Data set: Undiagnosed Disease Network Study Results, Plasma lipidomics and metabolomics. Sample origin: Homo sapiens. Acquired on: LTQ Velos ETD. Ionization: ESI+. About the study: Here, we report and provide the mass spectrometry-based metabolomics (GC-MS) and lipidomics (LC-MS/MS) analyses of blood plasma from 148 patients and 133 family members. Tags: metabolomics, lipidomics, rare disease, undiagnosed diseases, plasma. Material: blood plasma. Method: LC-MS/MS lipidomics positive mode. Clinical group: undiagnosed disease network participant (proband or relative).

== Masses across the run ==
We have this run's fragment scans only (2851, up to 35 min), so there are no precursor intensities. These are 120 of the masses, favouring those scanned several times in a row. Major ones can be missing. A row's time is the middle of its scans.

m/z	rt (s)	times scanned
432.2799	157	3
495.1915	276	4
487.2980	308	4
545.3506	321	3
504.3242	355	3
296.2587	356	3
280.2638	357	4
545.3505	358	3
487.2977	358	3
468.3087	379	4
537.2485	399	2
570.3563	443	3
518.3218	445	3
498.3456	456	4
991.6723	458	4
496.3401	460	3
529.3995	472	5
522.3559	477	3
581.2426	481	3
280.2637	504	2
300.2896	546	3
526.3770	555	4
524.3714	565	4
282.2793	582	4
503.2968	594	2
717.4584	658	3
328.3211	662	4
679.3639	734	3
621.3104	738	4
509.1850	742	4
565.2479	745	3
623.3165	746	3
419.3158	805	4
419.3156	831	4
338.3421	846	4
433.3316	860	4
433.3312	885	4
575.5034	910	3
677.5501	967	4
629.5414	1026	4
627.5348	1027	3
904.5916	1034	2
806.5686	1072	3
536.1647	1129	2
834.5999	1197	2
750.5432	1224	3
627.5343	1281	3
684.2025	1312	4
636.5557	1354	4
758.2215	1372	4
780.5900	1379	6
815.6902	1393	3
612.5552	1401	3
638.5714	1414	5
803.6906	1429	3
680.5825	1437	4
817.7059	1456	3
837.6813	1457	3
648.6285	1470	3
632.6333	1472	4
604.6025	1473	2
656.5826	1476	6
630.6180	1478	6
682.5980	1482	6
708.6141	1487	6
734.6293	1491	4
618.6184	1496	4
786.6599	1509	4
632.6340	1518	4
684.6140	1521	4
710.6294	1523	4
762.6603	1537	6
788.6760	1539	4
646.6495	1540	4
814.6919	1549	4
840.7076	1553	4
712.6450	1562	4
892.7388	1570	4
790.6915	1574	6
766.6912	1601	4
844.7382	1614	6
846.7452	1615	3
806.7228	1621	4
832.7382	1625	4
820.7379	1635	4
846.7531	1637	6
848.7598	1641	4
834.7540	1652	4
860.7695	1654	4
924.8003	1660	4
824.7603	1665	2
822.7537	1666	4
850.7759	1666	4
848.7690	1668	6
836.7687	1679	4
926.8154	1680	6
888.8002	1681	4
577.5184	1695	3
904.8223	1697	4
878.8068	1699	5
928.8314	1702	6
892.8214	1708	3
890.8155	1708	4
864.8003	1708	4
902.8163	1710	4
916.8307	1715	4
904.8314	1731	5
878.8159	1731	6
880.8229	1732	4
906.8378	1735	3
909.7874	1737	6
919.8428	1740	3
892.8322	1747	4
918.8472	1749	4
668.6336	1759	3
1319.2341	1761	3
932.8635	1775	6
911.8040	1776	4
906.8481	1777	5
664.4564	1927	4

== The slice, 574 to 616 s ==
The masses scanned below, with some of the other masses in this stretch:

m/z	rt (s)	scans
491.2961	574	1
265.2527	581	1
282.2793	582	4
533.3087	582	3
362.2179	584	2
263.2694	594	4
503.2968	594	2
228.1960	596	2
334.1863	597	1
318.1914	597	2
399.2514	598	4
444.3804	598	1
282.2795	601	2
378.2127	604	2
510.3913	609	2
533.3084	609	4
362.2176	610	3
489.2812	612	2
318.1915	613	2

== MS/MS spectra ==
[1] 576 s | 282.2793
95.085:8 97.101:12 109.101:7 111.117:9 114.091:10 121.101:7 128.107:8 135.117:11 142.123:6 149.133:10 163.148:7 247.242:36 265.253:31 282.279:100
Tentatively the lipid FA 18:1 amide (C18H35NO, [M+H]+). Confidence 0.53.
Peaks:
- 95.085 C7H11+ (loss of C11H25NO)
- 97.101 C7H13+ (loss of C11H23NO)
- 109.101 C8H13+ (loss of C10H23NO)
- 111.117 C8H15+ (loss of C10H21NO)
- 114.091 C6H12NO+ (loss of C12H24)
- 121.101 C9H13+
- 128.107 C7H14NO+ (loss of C11H22)
- 135.117 C10H15+
- 142.123 C8H16NO+ (loss of C10H20)
- 149.133 C11H17+
- 247.242 C18H31+ (loss of H2O + NH3)
- 265.253 C18H33O+ (loss of NH3)
- 282.279 precursor

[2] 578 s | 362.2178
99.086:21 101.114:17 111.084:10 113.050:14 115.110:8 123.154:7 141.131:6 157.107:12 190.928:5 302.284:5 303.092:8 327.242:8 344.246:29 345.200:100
Tentative composition C17H32NO7+. This scan alone may not settle the call.

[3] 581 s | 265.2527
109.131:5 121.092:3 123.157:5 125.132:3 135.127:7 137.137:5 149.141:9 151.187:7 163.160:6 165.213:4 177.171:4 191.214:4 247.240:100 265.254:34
The ion is C18H33O+. This scan alone may not settle the call.

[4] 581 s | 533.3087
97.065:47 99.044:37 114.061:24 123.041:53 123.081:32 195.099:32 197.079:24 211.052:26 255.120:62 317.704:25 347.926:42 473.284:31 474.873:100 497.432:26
Tentative composition C30H45O8+. This scan alone may not settle the call.

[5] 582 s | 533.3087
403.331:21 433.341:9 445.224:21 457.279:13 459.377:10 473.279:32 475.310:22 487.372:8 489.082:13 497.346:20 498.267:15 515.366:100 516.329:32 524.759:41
Tentative composition C28H46NaO8+. This scan alone may not settle the call.

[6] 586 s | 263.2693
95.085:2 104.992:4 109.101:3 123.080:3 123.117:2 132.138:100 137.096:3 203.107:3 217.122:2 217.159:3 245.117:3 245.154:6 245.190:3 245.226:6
Tentative composition C14H35N2O2+. Confidence 0.74.
Peaks:
- 132.138 C7H18NO+ (loss of C7H17NO)

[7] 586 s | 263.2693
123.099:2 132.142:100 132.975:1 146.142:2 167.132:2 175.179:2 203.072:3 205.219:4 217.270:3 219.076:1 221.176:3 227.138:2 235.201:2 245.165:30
Tentative composition C14H35N2O2+. This scan alone may not settle the call. Much of the strong signal is not assigned to this ion.

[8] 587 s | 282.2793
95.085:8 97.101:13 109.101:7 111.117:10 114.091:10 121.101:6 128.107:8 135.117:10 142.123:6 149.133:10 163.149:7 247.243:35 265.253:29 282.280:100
Tentatively the lipid FA 18:1 amide (C18H35NO, [M+H]+). Confidence 0.53.
Peaks:
- 95.085 C7H11+ (loss of C11H25NO)
- 97.101 C7H13+ (loss of C11H23NO)
- 109.101 C8H13+ (loss of C10H23NO)
- 111.117 C8H15+ (loss of C10H21NO)
- 114.091 C6H12NO+ (loss of C12H24)
- 121.101 C9H13+
- 128.107 C7H14NO+ (loss of C11H22)
- 135.117 C10H15+
- 142.123 C8H16NO+ (loss of C10H20)
- 149.133 C11H17+
- 247.243 C18H31+ (loss of H2O + NH3)
- 265.253 C18H33O+ (loss of NH3)
- 282.280 precursor

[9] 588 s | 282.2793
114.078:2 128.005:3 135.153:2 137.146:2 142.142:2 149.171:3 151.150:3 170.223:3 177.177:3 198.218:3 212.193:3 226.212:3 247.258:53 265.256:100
The ion is C18H36NO+. This scan alone may not settle the call.

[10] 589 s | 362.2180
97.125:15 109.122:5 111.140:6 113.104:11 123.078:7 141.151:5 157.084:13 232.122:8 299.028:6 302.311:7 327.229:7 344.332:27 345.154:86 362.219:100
Tentative composition C17H32NO7+. This scan alone may not settle the call.

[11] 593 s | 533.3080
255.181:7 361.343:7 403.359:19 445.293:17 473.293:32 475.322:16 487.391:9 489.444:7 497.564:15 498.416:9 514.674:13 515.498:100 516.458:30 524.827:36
Tentative composition C28H46NaO8+.

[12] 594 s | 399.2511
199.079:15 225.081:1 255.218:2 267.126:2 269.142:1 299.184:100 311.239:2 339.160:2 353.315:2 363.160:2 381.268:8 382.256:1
The ion is C18H40O7P+. This scan alone may not settle the call.

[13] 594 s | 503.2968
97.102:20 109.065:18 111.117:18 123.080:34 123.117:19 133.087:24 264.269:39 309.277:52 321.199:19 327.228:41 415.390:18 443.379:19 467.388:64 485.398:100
By mass alone: 133.087 C6H13O3+, 123.117 C9H15+, 111.117 C8H15+, 109.065 C7H9O+, 97.102 C7H13+.

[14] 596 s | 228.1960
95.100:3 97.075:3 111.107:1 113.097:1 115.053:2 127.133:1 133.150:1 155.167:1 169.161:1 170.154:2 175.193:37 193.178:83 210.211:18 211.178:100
Tentative composition C13H26NO2+. This scan alone may not settle the call. Much of the strong signal is not assigned to this ion.

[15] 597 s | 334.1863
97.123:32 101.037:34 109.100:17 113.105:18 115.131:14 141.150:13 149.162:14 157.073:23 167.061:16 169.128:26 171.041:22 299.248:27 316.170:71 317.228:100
Tentative composition C15H28NO7+. This scan alone may not settle the call.

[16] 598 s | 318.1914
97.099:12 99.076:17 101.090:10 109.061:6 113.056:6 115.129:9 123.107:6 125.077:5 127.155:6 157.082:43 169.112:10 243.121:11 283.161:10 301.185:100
The ion is C15H28NO6+. This scan alone may not settle the call.

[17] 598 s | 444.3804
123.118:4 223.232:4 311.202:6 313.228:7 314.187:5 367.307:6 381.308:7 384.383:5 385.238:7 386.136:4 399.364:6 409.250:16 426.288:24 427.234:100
Reads as siloxane background ion. This scan alone may not settle the call. Confidence 0.93.

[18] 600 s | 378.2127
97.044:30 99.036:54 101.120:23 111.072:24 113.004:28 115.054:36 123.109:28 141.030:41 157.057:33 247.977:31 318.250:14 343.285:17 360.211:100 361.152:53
By mass alone: 141.030 C5H5N2O3+, 115.054 C9H7+.

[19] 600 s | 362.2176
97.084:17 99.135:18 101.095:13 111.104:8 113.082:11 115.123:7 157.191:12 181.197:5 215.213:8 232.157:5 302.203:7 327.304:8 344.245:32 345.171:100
The ion is C17H32NO7+. This scan alone may not settle the call.

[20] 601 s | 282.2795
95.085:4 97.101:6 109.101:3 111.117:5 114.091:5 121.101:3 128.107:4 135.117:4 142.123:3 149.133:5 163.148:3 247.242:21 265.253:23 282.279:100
Tentatively the lipid FA 18:1 amide (C18H35NO, [M+H]+). Confidence 0.59.
Peaks:
- 95.085 C7H11+ (loss of C11H25NO)
- 97.101 C7H13+ (loss of C11H23NO)
- 109.101 C8H13+ (loss of C10H23NO)
- 111.117 C8H15+ (loss of C10H21NO)
- 114.091 C6H12NO+ (loss of C12H24)
- 121.101 C9H13+
- 128.107 C7H14NO+ (loss of C11H22)
- 135.117 C10H15+
- 142.123 C8H16NO+ (loss of C10H20)
- 149.133 C11H17+
- 247.242 C18H31+ (loss of H2O + NH3)
- 265.253 C18H33O+ (loss of NH3)
- 282.279 precursor

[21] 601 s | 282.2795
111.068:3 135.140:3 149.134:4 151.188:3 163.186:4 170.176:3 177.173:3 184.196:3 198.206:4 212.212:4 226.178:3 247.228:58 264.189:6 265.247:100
The ion is C18H36NO+. This scan alone may not settle the call.

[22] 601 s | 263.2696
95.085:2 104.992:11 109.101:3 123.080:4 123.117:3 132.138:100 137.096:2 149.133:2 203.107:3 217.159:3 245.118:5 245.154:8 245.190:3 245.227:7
Tentative composition C14H35N2O2+. Confidence 0.74.
Peaks:
- 132.138 C7H18NO+ (loss of C7H17NO)

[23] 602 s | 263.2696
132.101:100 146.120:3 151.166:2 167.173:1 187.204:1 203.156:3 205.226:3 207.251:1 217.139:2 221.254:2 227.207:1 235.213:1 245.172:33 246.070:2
Tentative composition C14H35N2O2+. This scan alone may not settle the call. Confidence 0.73.
Peaks:
- 132.101 C6H14NO2+

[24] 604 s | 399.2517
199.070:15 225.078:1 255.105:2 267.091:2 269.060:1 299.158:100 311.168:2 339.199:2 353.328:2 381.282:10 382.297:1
The ion is C18H40O7P+. This scan alone may not settle the call. Much of the strong signal is not assigned to this ion.

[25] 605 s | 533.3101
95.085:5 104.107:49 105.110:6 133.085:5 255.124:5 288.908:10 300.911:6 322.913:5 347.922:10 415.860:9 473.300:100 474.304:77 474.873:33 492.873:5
Tentative composition C28H46NaO8+. This scan alone may not settle the call. Much of the strong signal is not assigned to this ion.

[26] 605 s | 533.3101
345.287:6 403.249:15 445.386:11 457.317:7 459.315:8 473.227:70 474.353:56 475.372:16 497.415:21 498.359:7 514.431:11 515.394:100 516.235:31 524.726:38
Tentative composition C28H46NaO8+. This scan alone may not settle the call. Much of the strong signal is not assigned to this ion.

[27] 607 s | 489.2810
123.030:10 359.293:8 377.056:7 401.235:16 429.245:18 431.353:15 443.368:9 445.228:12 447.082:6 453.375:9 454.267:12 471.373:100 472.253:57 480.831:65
Tentative composition C26H42NaO7+. This scan alone may not settle the call.

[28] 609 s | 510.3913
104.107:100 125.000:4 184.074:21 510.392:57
Likely the lipid LPC O-18:0 (C26H56NO6P, [M+H]+). Confidence 0.75.
Peaks:
- 104.107 C5H14NO+
- 184.074 C5H15NO4P+
- 510.392 precursor

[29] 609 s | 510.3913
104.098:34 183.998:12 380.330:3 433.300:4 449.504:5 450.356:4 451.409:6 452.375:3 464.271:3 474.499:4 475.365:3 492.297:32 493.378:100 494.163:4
Tentative composition C26H57NO6P+.

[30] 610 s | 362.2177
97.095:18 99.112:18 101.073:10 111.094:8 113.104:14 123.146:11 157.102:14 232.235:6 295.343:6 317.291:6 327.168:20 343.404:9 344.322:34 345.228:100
The ion is C17H32NO7+. This scan alone may not settle the call.

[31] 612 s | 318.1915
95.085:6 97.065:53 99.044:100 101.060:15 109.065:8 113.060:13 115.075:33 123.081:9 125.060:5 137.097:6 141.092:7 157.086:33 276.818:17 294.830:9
C15H28NO6+; most likely C15H24O6 as [M+NH4]+. No structure assigned. Confidence 0.87.
Candidates for C15H24O6 [M+NH4]+, with the chance of each:
- CC=COC1C(C2COC(C)(C)O2)OC2OC(C)(C)OC21 (0.11)
- other (0.89)
Peaks:
- 95.085 C7H11+
- 97.065 C6H9O+
- 99.044 C5H7O2+
- 101.060 C5H9O2+
- 109.065 C7H9O+
- 113.060 C6H9O2+
- 115.075 C6H11O2+
- 123.081 C8H11O+ (loss of C7H17NO5)
- 125.060 C7H9O2+ (loss of C8H19NO4)
- 137.097 C9H13O+ (loss of C6H15NO5)
- 141.092 C8H13O2+ (loss of C7H15NO4)
- 157.086 C8H13O3+ (loss of C7H15NO3)

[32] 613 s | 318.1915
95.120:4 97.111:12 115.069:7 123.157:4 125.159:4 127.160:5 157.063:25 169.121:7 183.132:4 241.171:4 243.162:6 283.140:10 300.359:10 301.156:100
The ion is C15H28NO6+. This scan alone may not settle the call. Much of the strong signal is not assigned to this ion.

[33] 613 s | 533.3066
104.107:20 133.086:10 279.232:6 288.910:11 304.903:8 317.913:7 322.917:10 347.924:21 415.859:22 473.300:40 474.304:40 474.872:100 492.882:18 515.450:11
Tentative composition C28H46NaO8+. This scan alone may not settle the call. Much of the strong signal is not assigned to this ion.

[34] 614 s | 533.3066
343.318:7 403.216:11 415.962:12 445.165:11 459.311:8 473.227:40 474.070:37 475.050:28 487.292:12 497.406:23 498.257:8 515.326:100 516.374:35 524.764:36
Tentative composition C28H46NaO8+. This scan alone may not settle the call.

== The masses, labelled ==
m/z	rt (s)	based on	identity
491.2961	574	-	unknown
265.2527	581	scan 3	probably C18H33O+
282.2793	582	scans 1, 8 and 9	tentatively FA 18:1 amide, C18H35NO [M+H]+, usually a lab contaminant
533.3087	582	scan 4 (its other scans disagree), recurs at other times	tentatively C30H45O8+ (perhaps background, or a peak's tail)
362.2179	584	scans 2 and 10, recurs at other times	tentatively C17H32NO7+ (perhaps background, or a peak's tail)
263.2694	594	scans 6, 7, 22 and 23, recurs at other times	tentatively C14H35N2O2+ (perhaps background, or a peak's tail)
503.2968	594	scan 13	unknown
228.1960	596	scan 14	tentatively C13H26NO2+ (the spectrum may be mixed)
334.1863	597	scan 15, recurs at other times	tentatively C15H28NO7+ (perhaps background, or a peak's tail)
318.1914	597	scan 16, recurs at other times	probably C15H28NO6+ (perhaps background, or a peak's tail)
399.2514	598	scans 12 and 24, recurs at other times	probably C18H40O7P+ (perhaps background, or a peak's tail)
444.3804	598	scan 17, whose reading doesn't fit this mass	unknown
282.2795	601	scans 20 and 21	tentatively FA 18:1 amide, C18H35NO [M+H]+, usually a lab contaminant
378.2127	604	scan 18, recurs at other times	unknown (perhaps background, or a peak's tail)
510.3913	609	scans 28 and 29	likely LPC O-18:0, C26H56NO6P [M+H]+
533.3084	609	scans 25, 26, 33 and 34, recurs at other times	tentatively C28H46NaO8+ (the spectrum may be mixed) (perhaps background, or a peak's tail)
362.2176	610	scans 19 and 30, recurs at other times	probably C17H32NO7+ (perhaps background, or a peak's tail)
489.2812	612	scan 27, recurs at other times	tentatively C26H42NaO7+ (perhaps background, or a peak's tail)
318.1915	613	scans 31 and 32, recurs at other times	probably C15H24O6 [M+NH4]+ (perhaps background, or a peak's tail)